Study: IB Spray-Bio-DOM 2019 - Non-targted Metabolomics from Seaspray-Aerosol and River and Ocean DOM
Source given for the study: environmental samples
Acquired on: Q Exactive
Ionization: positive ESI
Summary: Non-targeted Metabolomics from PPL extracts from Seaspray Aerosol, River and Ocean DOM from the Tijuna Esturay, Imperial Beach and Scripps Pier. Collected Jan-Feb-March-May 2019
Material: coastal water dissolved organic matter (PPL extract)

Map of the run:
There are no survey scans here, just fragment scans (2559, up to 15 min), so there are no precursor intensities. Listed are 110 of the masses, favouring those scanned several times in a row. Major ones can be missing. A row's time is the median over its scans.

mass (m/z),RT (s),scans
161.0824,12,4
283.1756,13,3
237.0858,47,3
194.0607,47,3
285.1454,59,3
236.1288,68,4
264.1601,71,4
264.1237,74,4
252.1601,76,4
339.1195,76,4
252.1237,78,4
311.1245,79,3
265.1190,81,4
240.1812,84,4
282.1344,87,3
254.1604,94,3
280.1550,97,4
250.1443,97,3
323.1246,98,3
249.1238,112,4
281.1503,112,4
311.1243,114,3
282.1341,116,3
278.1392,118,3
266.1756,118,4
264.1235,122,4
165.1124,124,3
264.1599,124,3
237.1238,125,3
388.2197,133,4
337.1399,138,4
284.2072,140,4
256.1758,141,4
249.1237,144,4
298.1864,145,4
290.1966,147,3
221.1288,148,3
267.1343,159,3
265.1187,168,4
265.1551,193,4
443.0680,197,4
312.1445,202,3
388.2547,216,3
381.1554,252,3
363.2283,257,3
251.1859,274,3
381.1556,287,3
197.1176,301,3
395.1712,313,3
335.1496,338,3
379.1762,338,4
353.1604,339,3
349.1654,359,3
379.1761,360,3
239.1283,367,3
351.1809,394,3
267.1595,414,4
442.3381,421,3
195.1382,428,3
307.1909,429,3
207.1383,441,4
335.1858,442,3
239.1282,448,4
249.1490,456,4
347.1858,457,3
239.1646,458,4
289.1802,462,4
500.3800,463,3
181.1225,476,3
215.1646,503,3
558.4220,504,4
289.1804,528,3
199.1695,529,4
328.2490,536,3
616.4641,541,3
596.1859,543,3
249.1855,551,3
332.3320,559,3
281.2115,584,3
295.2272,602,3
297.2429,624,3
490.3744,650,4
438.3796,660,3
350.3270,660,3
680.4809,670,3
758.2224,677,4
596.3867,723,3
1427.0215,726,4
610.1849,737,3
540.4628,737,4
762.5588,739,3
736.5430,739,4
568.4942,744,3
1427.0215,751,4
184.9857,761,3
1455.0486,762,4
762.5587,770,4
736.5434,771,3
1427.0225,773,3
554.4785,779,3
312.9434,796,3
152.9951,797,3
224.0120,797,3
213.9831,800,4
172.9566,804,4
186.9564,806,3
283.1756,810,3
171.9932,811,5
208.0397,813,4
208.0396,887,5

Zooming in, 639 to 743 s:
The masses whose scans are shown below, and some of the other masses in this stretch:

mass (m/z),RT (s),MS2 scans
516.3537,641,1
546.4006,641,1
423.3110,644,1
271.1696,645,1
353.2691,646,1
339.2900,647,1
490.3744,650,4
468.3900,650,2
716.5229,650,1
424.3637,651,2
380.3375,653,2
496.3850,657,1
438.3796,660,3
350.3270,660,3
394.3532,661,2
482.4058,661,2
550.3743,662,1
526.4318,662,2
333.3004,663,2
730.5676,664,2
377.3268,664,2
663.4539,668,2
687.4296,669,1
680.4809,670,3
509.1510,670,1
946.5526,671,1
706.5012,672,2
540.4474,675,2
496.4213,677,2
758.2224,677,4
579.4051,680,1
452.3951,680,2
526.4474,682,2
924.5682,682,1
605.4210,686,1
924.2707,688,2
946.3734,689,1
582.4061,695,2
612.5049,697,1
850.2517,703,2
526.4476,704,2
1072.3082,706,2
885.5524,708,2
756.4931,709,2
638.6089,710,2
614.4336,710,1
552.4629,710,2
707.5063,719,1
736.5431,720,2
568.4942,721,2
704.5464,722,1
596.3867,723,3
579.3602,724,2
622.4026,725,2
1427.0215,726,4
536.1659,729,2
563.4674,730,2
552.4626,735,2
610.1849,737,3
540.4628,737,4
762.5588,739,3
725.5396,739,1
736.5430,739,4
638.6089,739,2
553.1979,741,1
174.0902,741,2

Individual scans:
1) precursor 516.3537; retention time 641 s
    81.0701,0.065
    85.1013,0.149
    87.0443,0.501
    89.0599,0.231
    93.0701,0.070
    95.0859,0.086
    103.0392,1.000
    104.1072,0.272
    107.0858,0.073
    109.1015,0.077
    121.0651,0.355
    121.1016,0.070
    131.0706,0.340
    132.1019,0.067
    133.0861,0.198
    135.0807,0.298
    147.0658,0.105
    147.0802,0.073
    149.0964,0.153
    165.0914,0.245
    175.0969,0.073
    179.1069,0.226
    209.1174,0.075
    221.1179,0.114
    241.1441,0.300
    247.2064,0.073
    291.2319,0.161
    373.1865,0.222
Ion formula C27H50NO8+; adduct and structure open.
Peaks:
  81.0701: C6H9+
  85.1013: C6H13+
  87.0443: C4H7O2+
  93.0701: C7H9+
  95.0859: C7H11+
  103.0392: C4H7O3+
  107.0858: C8H11+
  109.1015: C8H13+
  121.0651: C8H9O+
  121.1016: C9H13+
  131.0706: C6H11O3+
  135.0807: C9H11O+
  147.0658: C6H11O4+
  147.0802: C10H11O+
  149.0964: C10H13O+
  165.0914: C10H13O2+
  175.0969: C8H15O4+
  179.1069: C11H15O2+
  209.1174: C12H17O3+
  221.1179: C13H17O3+
  241.1441: C13H21O4+
  247.2064: C17H27O+
  291.2319: C19H31O2+
  373.1865: C18H29O8+

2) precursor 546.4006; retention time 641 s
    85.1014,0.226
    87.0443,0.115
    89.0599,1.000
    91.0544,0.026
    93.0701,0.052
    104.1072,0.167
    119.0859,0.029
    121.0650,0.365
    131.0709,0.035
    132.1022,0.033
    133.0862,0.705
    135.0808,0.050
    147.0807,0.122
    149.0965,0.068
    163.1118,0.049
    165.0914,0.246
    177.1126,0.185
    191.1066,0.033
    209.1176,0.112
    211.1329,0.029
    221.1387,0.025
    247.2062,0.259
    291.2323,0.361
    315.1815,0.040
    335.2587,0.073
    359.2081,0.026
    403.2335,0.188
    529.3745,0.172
Ion formula C29H56NO8+; adduct and structure open. Likely class: Benzene and substituted derivatives.
Peaks:
  85.1014: C6H13+
  87.0443: C4H7O2+
  93.0701: C7H9+
  121.0650: C8H9O+
  135.0808: C9H11O+
  147.0807: C10H11O+
  149.0965: C10H13O+
  163.1118: C11H15O+
  165.0914: C10H13O2+
  209.1176: C12H17O3+
  247.2062: C17H27O+
  291.2323: C19H31O2+
  403.2335: C20H35O8+
  529.3745: C29H53O8+

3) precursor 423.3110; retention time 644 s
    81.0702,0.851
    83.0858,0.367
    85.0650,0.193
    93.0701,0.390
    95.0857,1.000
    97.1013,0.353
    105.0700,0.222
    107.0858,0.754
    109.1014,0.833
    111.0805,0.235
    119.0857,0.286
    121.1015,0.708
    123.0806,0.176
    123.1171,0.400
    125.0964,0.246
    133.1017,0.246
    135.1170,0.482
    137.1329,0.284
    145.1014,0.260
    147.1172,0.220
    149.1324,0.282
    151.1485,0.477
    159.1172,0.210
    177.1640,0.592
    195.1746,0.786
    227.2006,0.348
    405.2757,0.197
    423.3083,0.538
C25H43O5+; most likely C25H42O5 as [M+H]+. No structure assigned.
Peaks:
  81.0702: C6H9+
  83.0858: C6H11+
  85.0650: C5H9O+
  93.0701: C7H9+
  95.0857: C7H11+
  97.1013: C7H13+
  105.0700: C8H9+
  107.0858: C8H11+
  109.1014: C8H13+
  111.0805: C7H11O+
  119.0857: C9H11+
  121.1015: C9H13+
  123.0806: C8H11O+
  123.1171: C9H15+
  125.0964: C8H13O+
  133.1017: C10H13+
  135.1170: C10H15+
  137.1329: C10H17+
  145.1014: C11H13+
  147.1172: C11H15+
  149.1324: C11H17+
  151.1485: C11H19+
  159.1172: C12H15+
  177.1640: C13H21+
  195.1746: C13H23O+
  227.2006: C14H27O2+
  423.3083: C25H43O5+ precursor

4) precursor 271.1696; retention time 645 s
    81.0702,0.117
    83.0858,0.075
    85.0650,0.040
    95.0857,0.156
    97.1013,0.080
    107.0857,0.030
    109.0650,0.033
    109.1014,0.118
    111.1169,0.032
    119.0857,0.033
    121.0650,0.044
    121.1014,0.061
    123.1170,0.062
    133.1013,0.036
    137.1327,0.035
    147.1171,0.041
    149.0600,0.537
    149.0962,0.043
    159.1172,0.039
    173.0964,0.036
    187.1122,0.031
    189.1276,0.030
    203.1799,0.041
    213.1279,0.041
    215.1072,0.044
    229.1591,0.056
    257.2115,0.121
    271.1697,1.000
Ion formula C18H23O2+; adduct and structure open.
Peaks:
  81.0702: C6H9+
  83.0858: C6H11+
  85.0650: C5H9O+
  95.0857: C7H11+
  97.1013: C7H13+
  107.0857: C8H11+
  109.0650: C7H9O+
  109.1014: C8H13+
  111.1169: C8H15+
  119.0857: C9H11+
  121.0650: C8H9O+
  121.1014: C9H13+
  123.1170: C9H15+
  133.1013: C10H13+
  137.1327: C10H17+
  147.1171: C11H15+
  149.0600: C9H9O2+
  149.0962: C10H13O+
  159.1172: C12H15+
  173.0964: C12H13O+
  187.1122: C13H15O+
  189.1276: C13H17O+
  213.1279: C15H17O+
  215.1072: C14H15O2+
  229.1591: C16H21O+
  271.1697: C18H23O2+ precursor

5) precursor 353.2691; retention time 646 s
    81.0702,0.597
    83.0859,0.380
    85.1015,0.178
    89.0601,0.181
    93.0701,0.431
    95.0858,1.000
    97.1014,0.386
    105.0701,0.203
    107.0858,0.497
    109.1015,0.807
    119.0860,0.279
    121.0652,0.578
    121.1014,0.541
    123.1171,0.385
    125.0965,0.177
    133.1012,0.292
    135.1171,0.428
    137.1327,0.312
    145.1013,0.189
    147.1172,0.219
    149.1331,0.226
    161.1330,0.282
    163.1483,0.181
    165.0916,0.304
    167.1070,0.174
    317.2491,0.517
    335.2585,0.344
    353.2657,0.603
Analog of FA 20:2; mass difference +43.9898, +CO2. Likely C21H36O4, observed as [M+H]+. Likely change: a carboxyl group added. The scaffold is a hypothesis.
Peaks:
  81.0702: C6H9+
  83.0859: C6H11+
  85.1015: C6H13+
  93.0701: C7H9+
  95.0858: C7H11+
  97.1014: C7H13+
  105.0701: C8H9+
  107.0858: C8H11+
  109.1015: C8H13+
  119.0860: C9H11+
  121.1014: C9H13+
  123.1171: C9H15+
  133.1012: C10H13+
  135.1171: C10H15+
  137.1327: C10H17+
  147.1172: C11H15+
  149.1331: C11H17+
  161.1330: C12H17+
  163.1483: C12H19+
  165.0916: C10H13O2+
  167.1070: C10H15O2+
  317.2491: C21H33O2+
  335.2585: C21H35O3+
  353.2657: C21H37O4+ precursor

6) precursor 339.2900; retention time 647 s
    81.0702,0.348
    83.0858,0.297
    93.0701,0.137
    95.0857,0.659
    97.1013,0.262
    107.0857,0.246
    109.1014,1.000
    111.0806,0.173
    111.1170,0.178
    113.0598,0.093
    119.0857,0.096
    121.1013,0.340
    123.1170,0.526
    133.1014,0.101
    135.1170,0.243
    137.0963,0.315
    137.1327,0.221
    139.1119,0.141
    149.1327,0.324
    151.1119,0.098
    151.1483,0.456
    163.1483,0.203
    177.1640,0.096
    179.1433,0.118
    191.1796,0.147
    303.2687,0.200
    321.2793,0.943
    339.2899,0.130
Level 3: related to FA 20:2, with +CH2O (+30.0106 Da). Formula C21H38O3, [M+H]+. The formula is firmer than the structure.
Peaks:
  81.0702: C6H9+
  83.0858: C6H11+
  93.0701: C7H9+
  95.0857: C7H11+
  97.1013: C7H13+
  107.0857: C8H11+
  109.1014: C8H13+
  111.0806: C7H11O+
  111.1170: C8H15+
  113.0598: C6H9O2+
  119.0857: C9H11+
  121.1013: C9H13+
  123.1170: C9H15+
  133.1014: C10H13+
  135.1170: C10H15+
  137.0963: C9H13O+
  137.1327: C10H17+
  139.1119: C9H15O+
  149.1327: C11H17+
  151.1119: C10H15O+
  151.1483: C11H19+
  163.1483: C12H19+
  177.1640: C13H21+
  179.1433: C12H19O+
  191.1796: C14H23+
  303.2687: C21H35O+
  321.2793: C21H37O2+
  339.2899: C21H39O3+ precursor

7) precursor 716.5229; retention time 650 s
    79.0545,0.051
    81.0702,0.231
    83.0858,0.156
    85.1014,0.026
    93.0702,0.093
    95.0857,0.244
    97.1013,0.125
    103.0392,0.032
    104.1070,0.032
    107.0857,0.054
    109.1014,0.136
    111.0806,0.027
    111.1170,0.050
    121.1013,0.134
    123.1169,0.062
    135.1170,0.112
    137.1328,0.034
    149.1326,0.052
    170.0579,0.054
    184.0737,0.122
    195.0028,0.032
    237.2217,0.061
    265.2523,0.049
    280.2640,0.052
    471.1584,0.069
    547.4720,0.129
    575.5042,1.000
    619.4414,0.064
Ion formula C39H75NO8P+; adduct and structure open. Likely class: Glycerophospholipids.
Peaks:
  79.0545: C6H7+
  81.0702: C6H9+
  83.0858: C6H11+
  93.0702: C7H9+
  95.0857: C7H11+
  97.1013: C7H13+
  107.0857: C8H11+
  109.1014: C8H13+
  111.1170: C8H15+
  121.1013: C9H13+
  123.1169: C9H15+
  135.1170: C10H15+
  149.1326: C11H17+
  170.0579: C4H13NO4P+
  184.0737: C5H15NO4P+
  237.2217: C16H29O+
  265.2523: C18H33O+
  280.2640: C18H34NO+
  547.4720: C35H63O4+
  575.5042: C37H67O4+

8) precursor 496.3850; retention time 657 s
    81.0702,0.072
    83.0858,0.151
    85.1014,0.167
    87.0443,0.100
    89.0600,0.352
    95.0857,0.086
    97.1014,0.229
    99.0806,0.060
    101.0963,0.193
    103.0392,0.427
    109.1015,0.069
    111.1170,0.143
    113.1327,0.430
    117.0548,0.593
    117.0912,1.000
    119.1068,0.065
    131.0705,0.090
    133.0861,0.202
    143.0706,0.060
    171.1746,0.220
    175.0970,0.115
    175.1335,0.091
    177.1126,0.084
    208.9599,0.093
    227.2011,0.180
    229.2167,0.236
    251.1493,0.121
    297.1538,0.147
C25H54NO8+; most likely C25H50O8 as [M+NH4]+. No structure assigned.
Peaks:
  81.0702: C6H9+
  83.0858: C6H11+
  85.1014: C6H13+
  87.0443: C4H7O2+
  89.0600: C4H9O2+
  95.0857: C7H11+
  97.1014: C7H13+
  99.0806: C6H11O+
  101.0963: C6H13O+
  103.0392: C4H7O3+
  109.1015: C8H13+
  111.1170: C8H15+
  113.1327: C8H17+
  117.0548: C5H9O3+
  117.0912: C6H13O2+
  119.1068: C6H15O2+
  131.0705: C6H11O3+
  133.0861: C6H13O3+
  143.0706: C7H11O3+
  171.1746: C11H23O+
  175.0970: C8H15O4+
  175.1335: C9H19O3+
  177.1126: C8H17O4+
  227.2011: C14H27O2+
  229.2167: C14H29O2+
  251.1493: C11H23O6+

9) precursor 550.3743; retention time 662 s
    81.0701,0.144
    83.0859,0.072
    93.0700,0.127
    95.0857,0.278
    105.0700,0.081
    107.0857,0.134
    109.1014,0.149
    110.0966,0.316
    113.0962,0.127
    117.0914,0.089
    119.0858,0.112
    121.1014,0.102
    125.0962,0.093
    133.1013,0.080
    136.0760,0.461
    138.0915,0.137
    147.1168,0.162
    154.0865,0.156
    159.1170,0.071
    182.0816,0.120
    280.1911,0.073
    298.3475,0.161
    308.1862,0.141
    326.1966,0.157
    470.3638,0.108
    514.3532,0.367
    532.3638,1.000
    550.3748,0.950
Tentative composition C31H52NO7+.
Peaks:
  81.0701: C6H9+
  83.0859: C6H11+
  93.0700: C7H9+
  95.0857: C7H11+
  105.0700: C8H9+
  107.0857: C8H11+
  109.1014: C8H13+
  110.0966: C7H12N+
  113.0962: C7H13O+
  117.0914: C6H13O2+
  119.0858: C9H11+
  121.1014: C9H13+
  125.0962: C8H13O+
  133.1013: C10H13+
  136.0760: C8H10NO+
  138.0915: C8H12NO+
  147.1168: C11H15+
  154.0865: C8H12NO2+
  159.1170: C12H15+
  182.0816: C9H12NO3+
  280.1911: C16H26NO3+
  298.3475: C20H44N+
  308.1862: C17H26NO4+
  326.1966: C17H28NO5+
  470.3638: C30H48NO3+
  514.3532: C31H48NO5+
  532.3638: C31H50NO6+
  550.3748: C31H52NO7+ precursor

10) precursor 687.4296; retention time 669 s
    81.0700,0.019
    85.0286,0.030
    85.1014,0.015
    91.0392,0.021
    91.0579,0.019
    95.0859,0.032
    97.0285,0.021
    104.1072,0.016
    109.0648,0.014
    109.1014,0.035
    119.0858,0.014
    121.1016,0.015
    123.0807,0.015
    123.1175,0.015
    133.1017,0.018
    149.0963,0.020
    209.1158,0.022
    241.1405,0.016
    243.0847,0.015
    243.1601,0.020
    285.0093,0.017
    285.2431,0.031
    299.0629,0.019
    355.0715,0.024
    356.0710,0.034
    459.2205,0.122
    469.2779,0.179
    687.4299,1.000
Best formula C32H58N6O10 as [M+H]+; not identified further.
Peaks:
  81.0700: C6H9+
  85.0286: C4H5O2+
  85.1014: C6H13+
  91.0392: C3H7O3+
  95.0859: C7H11+
  97.0285: C5H5O2+
  104.1072: C5H14NO+
  109.0648: C7H9O+
  109.1014: C8H13+
  119.0858: C9H11+
  121.1016: C9H13+
  123.0807: C8H11O+
  123.1175: C9H15+
  133.1017: C10H13+
  149.0963: C10H13O+
  209.1158: C8H13N6O+
  243.0847: C7H11N6O4+
  285.2431: C17H33O3+
  299.0629: C10H11N4O7+
  355.0715: C21H11N2O4+
  459.2205: C18H31N6O8+
  687.4299: C32H59N6O10+ precursor

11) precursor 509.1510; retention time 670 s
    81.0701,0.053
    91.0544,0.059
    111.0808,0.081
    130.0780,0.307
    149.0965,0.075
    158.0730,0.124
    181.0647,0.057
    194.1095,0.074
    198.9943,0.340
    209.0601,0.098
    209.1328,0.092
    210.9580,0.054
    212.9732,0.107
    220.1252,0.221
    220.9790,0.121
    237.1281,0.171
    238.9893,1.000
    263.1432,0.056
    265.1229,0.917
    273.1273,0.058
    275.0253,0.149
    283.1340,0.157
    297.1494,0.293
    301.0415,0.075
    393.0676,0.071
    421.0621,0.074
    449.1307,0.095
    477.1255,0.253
Probably not a sample metabolite as such: calcium adduct ion, CaC15H32N3O12Na+.

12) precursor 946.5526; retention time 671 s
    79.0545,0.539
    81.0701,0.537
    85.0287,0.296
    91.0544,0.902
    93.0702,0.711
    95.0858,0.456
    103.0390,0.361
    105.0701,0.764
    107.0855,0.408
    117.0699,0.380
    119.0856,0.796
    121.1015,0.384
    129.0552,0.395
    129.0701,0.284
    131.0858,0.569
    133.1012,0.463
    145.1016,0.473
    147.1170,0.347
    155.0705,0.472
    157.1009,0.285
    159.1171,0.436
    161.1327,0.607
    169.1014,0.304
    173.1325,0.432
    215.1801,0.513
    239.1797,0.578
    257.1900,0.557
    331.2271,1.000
By mass alone: 173.1325 C13H17+, 169.1014 C13H13+, 161.1327 C12H17+, 159.1171 C12H15+, 155.0705 C8H11O3+, 147.1170 C11H15+, 145.1016 C11H13+, 133.1012 C10H13+, 131.0858 C10H11+, 129.0701 C10H9+, 129.0552 C6H9O3+, 121.1015 C9H13+, 119.0856 C9H11+, 117.0699 C9H9+, 107.0855 C8H11+, 105.0701 C8H9+, 103.0390 C4H7O3+, 95.0858 C7H11+, 93.0702 C7H9+, 91.0544 C7H7+, 85.0287 C4H5O2+, 81.0701 C6H9+, 79.0545 C6H7+.

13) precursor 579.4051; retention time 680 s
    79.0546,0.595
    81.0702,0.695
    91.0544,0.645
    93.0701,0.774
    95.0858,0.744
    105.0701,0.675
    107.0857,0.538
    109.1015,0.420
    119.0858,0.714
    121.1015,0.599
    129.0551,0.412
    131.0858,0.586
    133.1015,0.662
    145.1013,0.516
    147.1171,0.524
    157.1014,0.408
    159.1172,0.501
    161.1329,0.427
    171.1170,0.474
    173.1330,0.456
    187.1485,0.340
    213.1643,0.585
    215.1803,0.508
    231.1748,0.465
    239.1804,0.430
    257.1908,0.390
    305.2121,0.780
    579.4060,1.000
C37H55O5+ fits the precursor's mass; [M+H]+ of C37H54O5. Structure not assigned.
Peaks:
  79.0546: C6H7+
  81.0702: C6H9+
  91.0544: C7H7+
  93.0701: C7H9+
  95.0858: C7H11+
  105.0701: C8H9+
  107.0857: C8H11+
  109.1015: C8H13+
  119.0858: C9H11+
  121.1015: C9H13+
  129.0551: C6H9O3+
  131.0858: C10H11+
  133.1015: C10H13+
  145.1013: C11H13+
  147.1171: C11H15+
  157.1014: C12H13+
  159.1172: C12H15+
  161.1329: C12H17+
  171.1170: C13H15+
  173.1330: C13H17+
  187.1485: C14H19+
  213.1643: C16H21+
  215.1803: C16H23+
  231.1748: C16H23O+
  239.1804: C18H23+
  257.1908: C18H25O+
  305.2121: C19H29O3+
  579.4060: C37H55O5+ precursor

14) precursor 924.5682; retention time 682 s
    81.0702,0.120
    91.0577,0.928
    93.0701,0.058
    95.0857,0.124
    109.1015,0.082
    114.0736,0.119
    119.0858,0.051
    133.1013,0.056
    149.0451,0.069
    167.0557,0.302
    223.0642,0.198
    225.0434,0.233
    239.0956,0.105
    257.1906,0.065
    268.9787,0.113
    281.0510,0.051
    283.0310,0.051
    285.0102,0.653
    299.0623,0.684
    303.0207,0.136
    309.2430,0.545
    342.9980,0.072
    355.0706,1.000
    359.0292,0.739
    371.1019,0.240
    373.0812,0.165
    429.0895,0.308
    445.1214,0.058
Reads as siloxane background ion.

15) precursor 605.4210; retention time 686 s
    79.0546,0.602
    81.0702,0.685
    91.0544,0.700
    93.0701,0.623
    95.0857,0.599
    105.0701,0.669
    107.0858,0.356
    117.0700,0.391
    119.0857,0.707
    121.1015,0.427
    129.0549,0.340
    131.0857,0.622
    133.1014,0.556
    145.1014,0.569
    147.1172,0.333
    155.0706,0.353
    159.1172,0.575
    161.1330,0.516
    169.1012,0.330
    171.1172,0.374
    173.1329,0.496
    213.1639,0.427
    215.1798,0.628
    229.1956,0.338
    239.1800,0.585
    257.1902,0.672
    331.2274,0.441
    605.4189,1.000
Tentative formulas, best first: C39H57O5+, score 0.83. If right, neutral C39H56O5, [M+H]+. Assuming C39H57O5+: assigned ions: 331.2274 C21H31O3+, 257.1902 C18H25O+, 239.1800 C18H23+, 229.1956 C17H25+, 215.1798 C16H23+, 213.1639 C16H21+, 173.1329 C13H17+, 171.1172 C13H15+, 169.1012 C13H13+, 161.1330 C12H17+, 159.1172 C12H15+, 155.0706 C8H11O3+, 147.1172 C11H15+, 145.1014 C11H13+, 133.1014 C10H13+, 131.0857 C10H11+, 129.0549 C6H9O3+, 121.1015 C9H13+, 119.0857 C9H11+, 117.0700 C9H9+, 107.0858 C8H11+, 105.0701 C8H9+, 95.0857 C7H11+, 93.0701 C7H9+, 91.0544 C7H7+, 81.0702 C6H9+, 79.0546 C6H7+.

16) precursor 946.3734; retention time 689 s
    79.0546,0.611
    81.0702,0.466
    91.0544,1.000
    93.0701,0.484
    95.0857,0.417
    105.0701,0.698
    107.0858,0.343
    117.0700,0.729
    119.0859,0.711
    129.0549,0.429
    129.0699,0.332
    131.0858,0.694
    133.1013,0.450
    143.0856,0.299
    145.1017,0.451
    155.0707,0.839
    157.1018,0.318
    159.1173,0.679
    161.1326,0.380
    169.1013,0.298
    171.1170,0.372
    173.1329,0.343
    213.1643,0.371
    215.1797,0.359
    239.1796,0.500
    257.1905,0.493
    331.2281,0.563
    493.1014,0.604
By mass alone: 173.1329 C13H17+, 171.1170 C13H15+, 169.1013 C13H13+, 161.1326 C12H17+, 159.1173 C12H15+, 157.1018 C12H13+, 155.0707 C8H11O3+, 145.1017 C11H13+, 143.0856 C11H11+, 133.1013 C10H13+, 131.0858 C10H11+, 129.0699 C10H9+, 129.0549 C6H9O3+, 119.0859 C9H11+, 117.0700 C9H9+, 107.0858 C8H11+, 105.0701 C8H9+, 95.0857 C7H11+, 93.0701 C7H9+, 91.0544 C7H7+, 81.0702 C6H9+, 79.0546 C6H7+.

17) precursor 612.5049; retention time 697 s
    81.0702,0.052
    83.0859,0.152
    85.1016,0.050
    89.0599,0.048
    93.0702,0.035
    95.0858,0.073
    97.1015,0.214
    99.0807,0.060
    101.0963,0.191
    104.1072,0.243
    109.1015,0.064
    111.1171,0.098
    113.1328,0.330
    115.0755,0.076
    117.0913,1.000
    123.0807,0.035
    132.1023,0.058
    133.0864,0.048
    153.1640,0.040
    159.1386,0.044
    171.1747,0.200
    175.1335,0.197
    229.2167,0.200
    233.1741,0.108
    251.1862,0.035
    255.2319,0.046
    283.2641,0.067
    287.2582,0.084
Ion formula C32H70NO9+; adduct and structure open. Likely class: Organooxygen compounds.
Peaks:
  81.0702: C6H9+
  83.0859: C6H11+
  85.1016: C6H13+
  95.0858: C7H11+
  97.1015: C7H13+
  99.0807: C6H11O+
  101.0963: C6H13O+
  109.1015: C8H13+
  111.1171: C8H15+
  113.1328: C8H17+
  115.0755: C6H11O2+
  117.0913: C6H13O2+
  153.1640: C11H21+
  159.1386: C9H19O2+
  171.1747: C11H23O+
  175.1335: C9H19O3+
  229.2167: C14H29O2+
  255.2319: C16H31O2+
  283.2641: C18H35O2+
  287.2582: C17H35O3+

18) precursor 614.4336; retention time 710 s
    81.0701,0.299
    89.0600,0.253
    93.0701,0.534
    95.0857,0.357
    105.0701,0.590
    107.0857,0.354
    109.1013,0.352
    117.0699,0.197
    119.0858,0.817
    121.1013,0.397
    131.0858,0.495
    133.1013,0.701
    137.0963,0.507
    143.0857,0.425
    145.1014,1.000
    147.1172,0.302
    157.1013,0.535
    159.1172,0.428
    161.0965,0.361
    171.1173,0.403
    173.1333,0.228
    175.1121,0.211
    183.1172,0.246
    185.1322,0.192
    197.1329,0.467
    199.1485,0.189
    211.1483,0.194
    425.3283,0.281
By mass alone: 173.1333 C13H17+, 171.1173 C13H15+, 159.1172 C12H15+, 157.1013 C12H13+, 147.1172 C11H15+, 145.1014 C11H13+, 143.0857 C11H11+, 137.0963 C9H13O+, 133.1013 C10H13+, 131.0858 C10H11+, 121.1013 C9H13+, 119.0858 C9H11+, 117.0699 C9H9+, 109.1013 C8H13+, 107.0857 C8H11+, 105.0701 C8H9+, 95.0857 C7H11+, 93.0701 C7H9+, 89.0600 C4H9O2+, 81.0701 C6H9+. Tentative formulas, best first: C37H61NO4P+, score 0.17.

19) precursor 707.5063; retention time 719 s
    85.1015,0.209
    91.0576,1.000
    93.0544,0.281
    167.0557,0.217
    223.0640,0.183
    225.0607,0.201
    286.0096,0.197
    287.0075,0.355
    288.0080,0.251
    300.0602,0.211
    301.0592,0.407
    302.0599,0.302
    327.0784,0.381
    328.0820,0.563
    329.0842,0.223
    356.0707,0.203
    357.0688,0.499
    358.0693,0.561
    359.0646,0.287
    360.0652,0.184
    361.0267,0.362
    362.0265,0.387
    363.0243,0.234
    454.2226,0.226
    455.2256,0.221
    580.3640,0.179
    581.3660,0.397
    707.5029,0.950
By mass alone: 93.0544 C3H9O3+, 85.1015 C6H13+.

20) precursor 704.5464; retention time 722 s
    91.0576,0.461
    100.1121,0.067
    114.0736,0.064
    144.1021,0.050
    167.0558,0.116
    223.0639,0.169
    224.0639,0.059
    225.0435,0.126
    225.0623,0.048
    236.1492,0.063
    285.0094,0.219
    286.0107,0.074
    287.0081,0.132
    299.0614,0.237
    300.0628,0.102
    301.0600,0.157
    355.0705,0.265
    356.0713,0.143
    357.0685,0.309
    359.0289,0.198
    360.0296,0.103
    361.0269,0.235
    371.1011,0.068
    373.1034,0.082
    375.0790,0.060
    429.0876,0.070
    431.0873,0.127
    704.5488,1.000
Lipid: DGTS 32:4 (C42H73NO7, [M+H]+).
Peaks:
  100.1121: C6H14N+
  144.1021: C7H14NO2+
  167.0558: C5H11O6+
  223.0639: C14H9NO2+•
  236.1492: C10H22NO5+
  704.5488: C42H74NO7+ precursor

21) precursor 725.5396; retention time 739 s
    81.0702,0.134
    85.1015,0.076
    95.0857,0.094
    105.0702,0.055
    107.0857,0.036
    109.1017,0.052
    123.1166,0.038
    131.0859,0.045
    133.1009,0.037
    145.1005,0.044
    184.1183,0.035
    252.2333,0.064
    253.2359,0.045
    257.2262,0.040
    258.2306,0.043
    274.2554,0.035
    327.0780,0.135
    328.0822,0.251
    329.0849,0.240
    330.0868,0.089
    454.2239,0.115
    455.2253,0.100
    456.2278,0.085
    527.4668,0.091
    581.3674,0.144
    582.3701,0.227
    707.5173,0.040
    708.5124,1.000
Precursor loses NH3 to 708.5124. By mass alone: 109.1017 C8H13+, 105.0702 C8H9+, 95.0857 C7H11+, 85.1015 C6H13+, 81.0702 C6H9+.

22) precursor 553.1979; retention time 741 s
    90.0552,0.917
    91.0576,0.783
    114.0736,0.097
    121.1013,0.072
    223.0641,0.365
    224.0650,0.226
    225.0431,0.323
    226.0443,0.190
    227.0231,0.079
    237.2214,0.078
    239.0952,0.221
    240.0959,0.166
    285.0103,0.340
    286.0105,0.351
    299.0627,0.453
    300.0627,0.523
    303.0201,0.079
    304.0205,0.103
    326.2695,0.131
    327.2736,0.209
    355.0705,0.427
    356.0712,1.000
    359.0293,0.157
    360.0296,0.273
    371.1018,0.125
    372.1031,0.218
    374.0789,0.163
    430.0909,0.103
By mass alone: 121.1013 C9H13+, 90.0552 C3H8NO2+.

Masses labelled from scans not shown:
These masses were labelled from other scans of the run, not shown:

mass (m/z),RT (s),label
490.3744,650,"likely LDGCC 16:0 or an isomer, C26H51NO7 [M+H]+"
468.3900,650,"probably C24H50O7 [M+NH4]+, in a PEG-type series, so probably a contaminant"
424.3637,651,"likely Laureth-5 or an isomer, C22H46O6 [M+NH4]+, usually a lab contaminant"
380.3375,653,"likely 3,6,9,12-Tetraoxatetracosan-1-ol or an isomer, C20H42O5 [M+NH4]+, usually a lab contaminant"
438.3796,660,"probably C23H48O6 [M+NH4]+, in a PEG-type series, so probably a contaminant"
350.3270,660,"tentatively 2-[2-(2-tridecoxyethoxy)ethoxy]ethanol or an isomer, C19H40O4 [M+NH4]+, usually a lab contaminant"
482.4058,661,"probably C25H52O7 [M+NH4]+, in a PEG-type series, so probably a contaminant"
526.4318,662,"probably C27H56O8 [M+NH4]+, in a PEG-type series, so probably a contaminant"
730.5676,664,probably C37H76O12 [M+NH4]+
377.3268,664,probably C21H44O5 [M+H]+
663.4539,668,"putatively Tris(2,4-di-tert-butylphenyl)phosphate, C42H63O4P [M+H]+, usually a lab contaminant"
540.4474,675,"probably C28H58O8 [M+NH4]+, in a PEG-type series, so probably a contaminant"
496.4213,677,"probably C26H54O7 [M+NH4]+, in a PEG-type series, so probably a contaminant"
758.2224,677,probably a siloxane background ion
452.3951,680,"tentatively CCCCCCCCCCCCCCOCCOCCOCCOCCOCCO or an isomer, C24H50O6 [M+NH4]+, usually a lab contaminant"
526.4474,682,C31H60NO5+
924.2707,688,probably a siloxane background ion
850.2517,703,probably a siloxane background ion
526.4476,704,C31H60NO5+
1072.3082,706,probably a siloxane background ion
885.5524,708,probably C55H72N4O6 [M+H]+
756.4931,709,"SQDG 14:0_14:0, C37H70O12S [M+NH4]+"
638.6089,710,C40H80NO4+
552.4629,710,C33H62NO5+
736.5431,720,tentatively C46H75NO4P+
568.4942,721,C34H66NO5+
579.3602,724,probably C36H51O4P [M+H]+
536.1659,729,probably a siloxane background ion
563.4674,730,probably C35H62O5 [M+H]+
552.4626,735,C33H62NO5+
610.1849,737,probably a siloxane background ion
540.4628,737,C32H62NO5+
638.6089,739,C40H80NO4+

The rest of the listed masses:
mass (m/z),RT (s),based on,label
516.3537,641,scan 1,C27H50NO8+
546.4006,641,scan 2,"C29H56NO8+, in a PEG-type series, so probably a contaminant"
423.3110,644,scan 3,probably C25H42O5 [M+H]+
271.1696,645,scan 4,C18H23O2+
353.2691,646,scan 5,probably C21H36O4 [M+H]+
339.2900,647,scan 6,probably C21H38O3 [M+H]+
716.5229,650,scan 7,C39H75NO8P+
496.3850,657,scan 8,probably C25H50O8 [M+NH4]+
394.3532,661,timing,probably [M+NH4]+ of the molecule that gives 377.3268 (C21H44O5)
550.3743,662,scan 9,tentatively C31H52NO7+
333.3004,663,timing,"probably [M+H]+ of the molecule that gives 350.3270 (tentatively 2-[2-(2-tridecoxyethoxy)ethoxy]ethanol or an isomer), usually a lab contaminant"
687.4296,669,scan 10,probably C32H58N6O10 [M+H]+
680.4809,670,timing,"probably [M+NH4]+ of the molecule that gives 663.4539 (putatively Tris(2,4-di-tert-butylphenyl)phosphate), usually a lab contaminant"
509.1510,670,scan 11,probably a calcium adduct ion
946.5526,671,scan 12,unlabelled
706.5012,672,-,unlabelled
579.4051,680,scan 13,probably C37H54O5 [M+H]+
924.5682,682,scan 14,probably a siloxane background ion
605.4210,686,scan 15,unlabelled
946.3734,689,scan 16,unlabelled
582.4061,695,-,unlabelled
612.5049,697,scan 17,C32H70NO9+
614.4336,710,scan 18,unlabelled
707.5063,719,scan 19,unlabelled
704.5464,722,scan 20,"DGTS 32:4, C42H73NO7 [M+H]+"
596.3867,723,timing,probably [M+NH4]+ of the molecule that gives 579.3602 (C36H51O4P)
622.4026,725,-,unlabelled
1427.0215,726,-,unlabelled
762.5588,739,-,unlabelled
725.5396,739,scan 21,unlabelled
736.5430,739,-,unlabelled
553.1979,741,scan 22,unlabelled
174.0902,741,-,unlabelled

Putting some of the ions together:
- At 660 s, 2 masses probably come from one molecule, tentatively 2-[2-(2-tridecoxyethoxy)ethoxy]ethanol or an isomer (C19H40O4), usually a lab contaminant: 350.3270 [M+NH4]+ and 333.3004 [M+H]+.
- At 664 s, 2 masses probably come from one molecule, C21H44O5: 377.3268 [M+H]+ and 394.3532 [M+NH4]+.
- At 668 s, 2 masses probably come from one molecule, putatively Tris(2,4-di-tert-butylphenyl)phosphate (C42H63O4P), usually a lab contaminant: 663.4539 [M+H]+ and 680.4809 [M+NH4]+.
- At 724 s, 2 masses probably come from one molecule, C36H51O4P: 579.3602 [M+H]+ and 596.3867 [M+NH4]+.